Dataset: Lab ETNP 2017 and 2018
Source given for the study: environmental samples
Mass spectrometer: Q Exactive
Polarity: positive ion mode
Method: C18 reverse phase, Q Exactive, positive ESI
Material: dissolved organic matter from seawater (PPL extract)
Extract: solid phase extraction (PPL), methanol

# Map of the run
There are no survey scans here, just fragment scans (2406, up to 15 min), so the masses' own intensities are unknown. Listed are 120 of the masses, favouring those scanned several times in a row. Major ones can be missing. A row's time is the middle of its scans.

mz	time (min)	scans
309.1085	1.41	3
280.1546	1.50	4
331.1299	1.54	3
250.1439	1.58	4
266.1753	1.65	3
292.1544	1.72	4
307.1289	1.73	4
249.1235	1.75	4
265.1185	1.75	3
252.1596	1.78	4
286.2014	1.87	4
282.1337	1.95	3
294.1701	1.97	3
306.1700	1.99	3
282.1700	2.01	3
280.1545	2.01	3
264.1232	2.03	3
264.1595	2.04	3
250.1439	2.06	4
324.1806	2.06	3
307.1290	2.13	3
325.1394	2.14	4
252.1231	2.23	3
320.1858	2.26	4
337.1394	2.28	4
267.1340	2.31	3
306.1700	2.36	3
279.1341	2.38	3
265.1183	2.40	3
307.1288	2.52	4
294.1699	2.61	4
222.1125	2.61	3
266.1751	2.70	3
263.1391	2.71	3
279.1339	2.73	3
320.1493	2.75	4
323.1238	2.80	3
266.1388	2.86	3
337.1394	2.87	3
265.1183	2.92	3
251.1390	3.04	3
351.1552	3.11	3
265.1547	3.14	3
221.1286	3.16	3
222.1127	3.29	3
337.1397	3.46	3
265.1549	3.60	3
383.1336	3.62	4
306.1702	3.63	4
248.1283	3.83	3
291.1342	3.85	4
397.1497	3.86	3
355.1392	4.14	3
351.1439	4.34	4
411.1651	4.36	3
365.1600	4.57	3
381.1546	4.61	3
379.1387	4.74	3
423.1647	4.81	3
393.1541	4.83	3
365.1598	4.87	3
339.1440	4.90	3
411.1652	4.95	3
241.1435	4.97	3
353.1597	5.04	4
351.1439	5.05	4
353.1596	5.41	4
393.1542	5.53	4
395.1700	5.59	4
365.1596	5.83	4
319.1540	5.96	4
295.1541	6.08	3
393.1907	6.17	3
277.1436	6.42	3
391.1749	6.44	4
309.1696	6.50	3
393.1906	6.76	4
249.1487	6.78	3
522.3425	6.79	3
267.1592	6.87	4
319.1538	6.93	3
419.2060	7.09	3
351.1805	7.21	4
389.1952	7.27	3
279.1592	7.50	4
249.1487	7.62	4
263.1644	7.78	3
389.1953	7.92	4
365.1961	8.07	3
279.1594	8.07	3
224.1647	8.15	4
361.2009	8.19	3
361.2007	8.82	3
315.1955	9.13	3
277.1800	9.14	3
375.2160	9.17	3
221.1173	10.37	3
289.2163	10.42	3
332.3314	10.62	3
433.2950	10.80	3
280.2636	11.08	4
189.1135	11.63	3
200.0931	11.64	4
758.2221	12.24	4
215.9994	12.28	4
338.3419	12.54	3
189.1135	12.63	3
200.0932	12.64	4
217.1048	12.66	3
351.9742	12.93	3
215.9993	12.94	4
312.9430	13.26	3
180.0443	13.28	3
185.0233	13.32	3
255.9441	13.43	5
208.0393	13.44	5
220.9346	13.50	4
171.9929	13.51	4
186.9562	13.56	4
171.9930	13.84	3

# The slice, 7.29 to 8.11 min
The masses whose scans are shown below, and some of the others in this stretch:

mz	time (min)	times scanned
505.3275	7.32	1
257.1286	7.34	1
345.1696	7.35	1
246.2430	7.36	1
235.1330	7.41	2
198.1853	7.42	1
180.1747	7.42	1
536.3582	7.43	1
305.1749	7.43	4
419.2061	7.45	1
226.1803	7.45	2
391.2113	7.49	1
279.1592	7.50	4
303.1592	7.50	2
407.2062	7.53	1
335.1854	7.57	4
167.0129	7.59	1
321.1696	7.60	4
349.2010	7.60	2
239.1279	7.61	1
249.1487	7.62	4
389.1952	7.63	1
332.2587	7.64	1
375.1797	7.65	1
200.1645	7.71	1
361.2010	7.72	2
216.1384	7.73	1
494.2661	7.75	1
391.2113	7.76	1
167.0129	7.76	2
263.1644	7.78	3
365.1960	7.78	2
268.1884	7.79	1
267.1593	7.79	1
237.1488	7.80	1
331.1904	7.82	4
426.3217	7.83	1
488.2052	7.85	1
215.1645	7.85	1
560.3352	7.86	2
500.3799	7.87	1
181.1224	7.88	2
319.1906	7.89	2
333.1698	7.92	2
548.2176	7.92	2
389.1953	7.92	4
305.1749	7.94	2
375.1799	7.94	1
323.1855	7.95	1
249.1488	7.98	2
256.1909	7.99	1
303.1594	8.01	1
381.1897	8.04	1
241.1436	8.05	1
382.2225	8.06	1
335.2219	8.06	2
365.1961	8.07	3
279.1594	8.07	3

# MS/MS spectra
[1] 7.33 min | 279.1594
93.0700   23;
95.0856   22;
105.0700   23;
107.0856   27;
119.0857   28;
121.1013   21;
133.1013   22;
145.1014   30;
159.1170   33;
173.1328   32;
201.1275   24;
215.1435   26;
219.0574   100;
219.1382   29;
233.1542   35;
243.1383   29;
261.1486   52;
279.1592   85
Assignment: Precursor loses H2O to 261.1486, 2 H2O to 243.1383, CH2O2 to 233.1542, C2H4O2 to 219.1382. Peaks explained: 261.1486 C16H21O3+, 233.1542 C15H21O2+, 173.1328 C13H17+, 159.1170 C12H15+. Ion C16H23O4+, likely [M+H]+ of C16H22O4; structure open.

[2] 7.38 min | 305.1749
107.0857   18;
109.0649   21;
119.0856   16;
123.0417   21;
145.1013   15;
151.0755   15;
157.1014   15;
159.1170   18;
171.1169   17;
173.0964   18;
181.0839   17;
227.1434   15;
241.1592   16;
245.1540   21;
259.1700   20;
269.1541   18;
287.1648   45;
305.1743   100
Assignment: Precursor loses H2O to 287.1648, CH2O2 to 259.1700, C2H4O2 to 245.1540, C6H10O4 to 159.1170. Assigned ions: 287.1648 C18H23O3+, 245.1540 C16H21O2+. Best ion formula, uncertain: C18H25O4+.

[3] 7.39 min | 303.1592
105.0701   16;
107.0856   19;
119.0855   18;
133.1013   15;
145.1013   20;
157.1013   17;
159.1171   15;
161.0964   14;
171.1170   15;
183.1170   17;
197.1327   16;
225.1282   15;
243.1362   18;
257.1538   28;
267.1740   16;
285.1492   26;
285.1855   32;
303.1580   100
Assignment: Precursor loses H2O to 285.1492, CH2O2 to 257.1538, C5H8O4 to 171.1170, C6H10O4 to 157.1013. Assigned product ions: 285.1492 C18H21O3+, 257.1538 C17H21O2+, 183.1170 C14H15+, 157.1013 C12H13+, 119.0855 C9H11+, 107.0856 C8H11+. The ion is C18H23O4+.

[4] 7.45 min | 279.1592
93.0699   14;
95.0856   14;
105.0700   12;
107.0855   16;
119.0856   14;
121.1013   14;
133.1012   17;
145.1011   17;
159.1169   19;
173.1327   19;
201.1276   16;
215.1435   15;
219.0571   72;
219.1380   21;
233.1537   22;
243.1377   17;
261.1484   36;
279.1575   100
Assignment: Precursor loses H2O to 261.1484, 2 H2O to 243.1377, CH2O2 to 233.1537, C2H4O2 to 219.1380. Ion C16H23O4+, likely [M+H]+ of C16H22O4; structure open.

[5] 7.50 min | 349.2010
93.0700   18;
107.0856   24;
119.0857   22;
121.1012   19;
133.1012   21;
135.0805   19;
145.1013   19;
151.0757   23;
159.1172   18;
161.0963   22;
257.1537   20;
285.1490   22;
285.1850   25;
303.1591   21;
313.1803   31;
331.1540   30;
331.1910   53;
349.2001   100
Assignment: Precursor loses H2O to 331.1910, 2 H2O to 313.1803, C2H6O to 303.1591, CH2O2 + H2O to 285.1850. Ion C20H29O5+, likely [M+H]+ of C20H28O5; structure open.

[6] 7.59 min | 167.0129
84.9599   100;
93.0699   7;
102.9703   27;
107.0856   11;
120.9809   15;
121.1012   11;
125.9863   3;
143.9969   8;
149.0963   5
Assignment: Reads as inorganic or metal-containing ion.

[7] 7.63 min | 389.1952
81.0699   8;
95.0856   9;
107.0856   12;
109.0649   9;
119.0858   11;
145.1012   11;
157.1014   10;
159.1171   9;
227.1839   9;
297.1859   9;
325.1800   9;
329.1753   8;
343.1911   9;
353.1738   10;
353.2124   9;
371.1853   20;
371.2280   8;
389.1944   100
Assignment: Precursor loses H2O to 371.1853, 2 H2O to 353.1738, C2H4O2 to 329.1753, CH2O2 + H2O to 325.1800. Fragment formulas: 371.1853 C22H27O5+, 157.1014 C12H13+, 119.0858 C9H11+, 107.0856 C8H11+. Ion C22H29O6+, likely [M+H]+ of C22H28O6; structure open.

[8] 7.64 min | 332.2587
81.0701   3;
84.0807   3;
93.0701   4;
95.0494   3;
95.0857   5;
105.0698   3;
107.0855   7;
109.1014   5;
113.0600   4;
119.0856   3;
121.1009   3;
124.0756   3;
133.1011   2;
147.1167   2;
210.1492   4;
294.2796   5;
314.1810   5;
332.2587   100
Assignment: Assigned product ions: 109.1014 C8H13+, 107.0855 C8H11+, 95.0857 C7H11+. Ion C21H34NO2+, likely [M+H]+ of C21H33NO2; structure open.

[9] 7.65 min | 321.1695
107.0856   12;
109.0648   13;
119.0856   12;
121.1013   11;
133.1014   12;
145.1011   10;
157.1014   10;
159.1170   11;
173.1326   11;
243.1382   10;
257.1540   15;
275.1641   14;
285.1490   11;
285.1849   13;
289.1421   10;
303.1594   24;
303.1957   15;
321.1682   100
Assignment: Precursor loses H2O to 303.1594, 2 H2O to 285.1490, CH2O2 to 275.1641, CH2O2 + H2O to 257.1540. Fragments: 303.1594 C18H23O4+, 275.1641 C17H23O3+, 257.1540 C17H21O2+, 109.0648 C7H9O+. Ion C18H25O5+, likely [M+H]+ of C18H24O5; structure open.

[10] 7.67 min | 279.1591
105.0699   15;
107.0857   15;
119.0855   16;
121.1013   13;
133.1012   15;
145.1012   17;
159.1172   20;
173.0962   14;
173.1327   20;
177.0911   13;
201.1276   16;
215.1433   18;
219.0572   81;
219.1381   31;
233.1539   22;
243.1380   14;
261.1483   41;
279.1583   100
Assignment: Precursor loses H2O to 261.1483, CH2O2 to 233.1539, C2H4O2 to 219.1381, CH2O2 + H2O to 215.1433. Ion C16H23O4+, likely [M+H]+ of C16H22O4; structure open.

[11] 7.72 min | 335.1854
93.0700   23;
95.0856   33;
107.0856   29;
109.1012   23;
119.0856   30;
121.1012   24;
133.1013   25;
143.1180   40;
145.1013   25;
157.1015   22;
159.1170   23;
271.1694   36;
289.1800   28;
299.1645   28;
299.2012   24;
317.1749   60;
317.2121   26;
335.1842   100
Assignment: Precursor loses H2O to 317.1749, 2 H2O to 299.1645, CH2O2 to 289.1800, CH2O2 + H2O to 271.1694. By mass alone: 159.1170 C12H15+, 143.1180 C7H15N2O+, 119.0856 C9H11+, 107.0856 C8H11+, 95.0856 C7H11+.

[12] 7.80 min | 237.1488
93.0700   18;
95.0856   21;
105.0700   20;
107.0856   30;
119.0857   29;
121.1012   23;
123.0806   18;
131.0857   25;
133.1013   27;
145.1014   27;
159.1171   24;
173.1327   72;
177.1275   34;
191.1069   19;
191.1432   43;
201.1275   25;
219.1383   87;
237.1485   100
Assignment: Level 3: related to the [M+H]+ ion of Damsin, C=C1C(=O)OC2C1CCC(C)C1CCC(=O)C12C, with -C (-12.0000 Da). So [M+H]+ of C14H20O3. The formula is firmer than the structure.

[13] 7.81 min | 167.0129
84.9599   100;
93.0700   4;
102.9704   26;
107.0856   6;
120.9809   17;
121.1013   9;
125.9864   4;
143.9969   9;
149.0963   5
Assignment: Reads as inorganic or metal-containing ion.

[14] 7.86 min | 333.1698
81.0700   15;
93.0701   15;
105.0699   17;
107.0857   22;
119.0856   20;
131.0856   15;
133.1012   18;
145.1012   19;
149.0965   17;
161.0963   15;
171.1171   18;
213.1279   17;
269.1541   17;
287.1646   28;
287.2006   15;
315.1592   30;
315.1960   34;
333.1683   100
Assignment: Precursor loses H2O to 315.1592, CH2O2 to 287.1646, CH2O2 + H2O to 269.1541, C6H10O5 to 171.1171. Assigned ions: 315.1592 C19H23O4+, 287.1646 C18H23O3+, 107.0857 C8H11+. The ion is C19H25O5+.

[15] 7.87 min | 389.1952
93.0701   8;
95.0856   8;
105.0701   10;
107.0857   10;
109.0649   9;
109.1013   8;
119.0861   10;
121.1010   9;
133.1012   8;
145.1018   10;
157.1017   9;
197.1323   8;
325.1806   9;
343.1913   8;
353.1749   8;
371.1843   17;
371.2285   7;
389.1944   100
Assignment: Precursor loses H2O to 371.1843, 2 H2O to 353.1749. The ion is C22H29O6+.

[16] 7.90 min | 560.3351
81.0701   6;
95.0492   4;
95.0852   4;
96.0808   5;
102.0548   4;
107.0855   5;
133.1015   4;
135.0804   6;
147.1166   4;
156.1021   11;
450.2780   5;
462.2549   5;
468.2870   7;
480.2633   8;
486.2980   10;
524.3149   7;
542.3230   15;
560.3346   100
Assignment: Assigned product ions: 542.3230 C28H49NO7P+, 486.2980 C25H45NO6P+, 468.2870 C25H43NO5P+, 156.1021 C8H14NO2+. Ion C28H51NO8P+; neutral C28H50NO8P, RDBE 5; structure open.

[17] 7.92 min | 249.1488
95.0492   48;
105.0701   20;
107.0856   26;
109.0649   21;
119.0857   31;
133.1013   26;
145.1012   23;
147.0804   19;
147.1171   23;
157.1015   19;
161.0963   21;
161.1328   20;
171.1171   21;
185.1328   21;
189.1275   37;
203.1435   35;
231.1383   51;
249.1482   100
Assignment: Ion C15H21O3+, likely [M+H]+ of C15H20O3; structure open. Class: Prenol lipids.

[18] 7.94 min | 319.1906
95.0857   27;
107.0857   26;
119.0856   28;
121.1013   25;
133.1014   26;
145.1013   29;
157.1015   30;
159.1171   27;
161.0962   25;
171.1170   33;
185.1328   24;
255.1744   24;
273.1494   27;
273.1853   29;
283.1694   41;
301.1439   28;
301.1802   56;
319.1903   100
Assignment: The ion is C19H27O4+.

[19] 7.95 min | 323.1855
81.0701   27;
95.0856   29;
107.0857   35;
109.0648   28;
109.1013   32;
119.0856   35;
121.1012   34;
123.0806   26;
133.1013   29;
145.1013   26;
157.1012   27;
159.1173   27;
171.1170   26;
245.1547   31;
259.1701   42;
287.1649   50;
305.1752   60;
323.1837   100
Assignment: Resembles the [M+H]+ spectrum of Verrucarol (CC1=CC2OC3CC(O)C(C)(C2(CO)CC1)C31CO1, m/z 267.1591); the precursor differs by +C3H4O. So [M+H]+ of C18H26O5. The scaffold is a hypothesis.

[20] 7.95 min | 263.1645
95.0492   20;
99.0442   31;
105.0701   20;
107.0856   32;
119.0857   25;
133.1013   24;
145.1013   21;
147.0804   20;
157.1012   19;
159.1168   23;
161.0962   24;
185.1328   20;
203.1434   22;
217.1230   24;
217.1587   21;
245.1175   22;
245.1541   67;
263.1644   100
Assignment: The ion is C16H23O3+.

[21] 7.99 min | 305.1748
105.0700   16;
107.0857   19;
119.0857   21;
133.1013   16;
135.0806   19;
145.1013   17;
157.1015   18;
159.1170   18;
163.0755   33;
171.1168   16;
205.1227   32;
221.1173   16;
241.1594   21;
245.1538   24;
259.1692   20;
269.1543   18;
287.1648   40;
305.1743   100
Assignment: The ion is C18H25O4+.

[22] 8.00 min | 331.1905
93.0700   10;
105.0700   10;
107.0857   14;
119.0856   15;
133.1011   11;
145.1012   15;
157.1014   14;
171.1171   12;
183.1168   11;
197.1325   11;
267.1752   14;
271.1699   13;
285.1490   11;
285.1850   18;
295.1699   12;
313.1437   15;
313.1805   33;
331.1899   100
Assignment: Assigned product ions: 313.1805 C20H25O3+, 285.1850 C19H25O2+, 119.0856 C9H11+, 107.0857 C8H11+. The ion is C20H27O4+.

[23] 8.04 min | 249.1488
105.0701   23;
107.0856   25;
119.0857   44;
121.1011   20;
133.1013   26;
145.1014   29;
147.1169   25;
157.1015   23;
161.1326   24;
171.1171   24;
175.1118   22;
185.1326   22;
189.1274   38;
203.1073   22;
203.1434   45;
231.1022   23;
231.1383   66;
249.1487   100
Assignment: Ion C15H21O3+, likely [M+H]+ of C15H20O3; structure open. Class: Prenol lipids.

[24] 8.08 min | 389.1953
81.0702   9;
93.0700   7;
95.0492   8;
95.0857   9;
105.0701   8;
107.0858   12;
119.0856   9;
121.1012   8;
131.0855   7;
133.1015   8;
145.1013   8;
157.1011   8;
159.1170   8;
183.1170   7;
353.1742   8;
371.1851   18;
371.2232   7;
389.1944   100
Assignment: Assigned product ions: 371.1851 C22H27O5+, 353.1742 C22H25O4+, 119.0856 C9H11+, 107.0858 C8H11+, 95.0857 C7H11+, 81.0702 C6H9+. Best ion formula, uncertain: C22H29O6+.

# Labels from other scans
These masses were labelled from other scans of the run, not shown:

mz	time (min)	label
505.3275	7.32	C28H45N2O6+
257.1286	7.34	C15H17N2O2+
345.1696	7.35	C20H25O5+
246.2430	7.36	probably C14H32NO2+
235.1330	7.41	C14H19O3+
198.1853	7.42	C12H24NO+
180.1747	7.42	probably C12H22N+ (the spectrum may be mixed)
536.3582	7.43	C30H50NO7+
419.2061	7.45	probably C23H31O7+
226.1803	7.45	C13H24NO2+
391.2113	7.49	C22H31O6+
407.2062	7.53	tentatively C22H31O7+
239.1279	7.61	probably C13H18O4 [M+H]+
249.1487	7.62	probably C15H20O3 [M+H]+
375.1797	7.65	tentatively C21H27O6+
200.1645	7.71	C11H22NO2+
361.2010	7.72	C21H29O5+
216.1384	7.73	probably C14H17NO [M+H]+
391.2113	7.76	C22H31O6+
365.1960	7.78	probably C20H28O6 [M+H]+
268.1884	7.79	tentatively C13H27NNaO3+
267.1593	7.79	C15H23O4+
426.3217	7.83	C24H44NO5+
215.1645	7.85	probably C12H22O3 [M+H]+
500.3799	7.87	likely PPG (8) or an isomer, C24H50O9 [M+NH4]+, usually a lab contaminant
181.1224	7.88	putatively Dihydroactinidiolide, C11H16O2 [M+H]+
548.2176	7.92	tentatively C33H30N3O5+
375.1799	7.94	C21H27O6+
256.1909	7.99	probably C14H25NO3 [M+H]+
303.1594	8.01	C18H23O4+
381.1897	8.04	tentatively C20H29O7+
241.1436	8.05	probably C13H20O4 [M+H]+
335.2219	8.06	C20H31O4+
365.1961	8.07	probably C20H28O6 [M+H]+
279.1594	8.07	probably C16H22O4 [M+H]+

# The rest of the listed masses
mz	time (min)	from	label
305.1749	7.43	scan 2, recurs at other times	tentatively C18H25O4+ (perhaps background, or a peak's tail)
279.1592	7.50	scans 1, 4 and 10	probably C16H22O4 [M+H]+
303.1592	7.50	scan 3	C18H23O4+
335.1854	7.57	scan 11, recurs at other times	unknown (perhaps background, or a peak's tail)
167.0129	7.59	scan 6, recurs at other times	probably an inorganic or metal-containing ion (perhaps background, or a peak's tail)
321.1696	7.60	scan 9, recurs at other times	probably C18H24O5 [M+H]+ (perhaps background, or a peak's tail)
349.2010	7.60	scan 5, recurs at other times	probably C20H28O5 [M+H]+ (perhaps background, or a peak's tail)
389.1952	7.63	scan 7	probably C22H28O6 [M+H]+
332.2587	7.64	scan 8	probably C21H33NO2 [M+H]+
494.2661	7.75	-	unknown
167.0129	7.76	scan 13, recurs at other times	probably an inorganic or metal-containing ion (perhaps background, or a peak's tail)
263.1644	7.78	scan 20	C16H23O3+
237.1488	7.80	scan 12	probably C14H20O3 [M+H]+
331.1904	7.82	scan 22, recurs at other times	C20H27O4+ (perhaps background, or a peak's tail)
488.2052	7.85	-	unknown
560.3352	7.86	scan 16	C28H51NO8P+
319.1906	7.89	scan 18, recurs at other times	C19H27O4+ (perhaps background, or a peak's tail)
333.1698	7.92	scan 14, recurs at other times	C19H25O5+ (perhaps background, or a peak's tail)
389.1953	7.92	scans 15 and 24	C22H29O6+
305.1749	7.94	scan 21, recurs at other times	C18H25O4+ (perhaps background, or a peak's tail)
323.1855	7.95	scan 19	probably C18H26O5 [M+H]+
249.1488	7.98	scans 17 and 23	probably C15H20O3 [M+H]+
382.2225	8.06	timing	probably [M+NH4]+ of the molecule that gives 365.1961 (C20H28O6)

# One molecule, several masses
- At 8.07 min, 2 masses probably come from one molecule, C20H28O6: 365.1961 [M+H]+ and 382.2225 [M+NH4]+.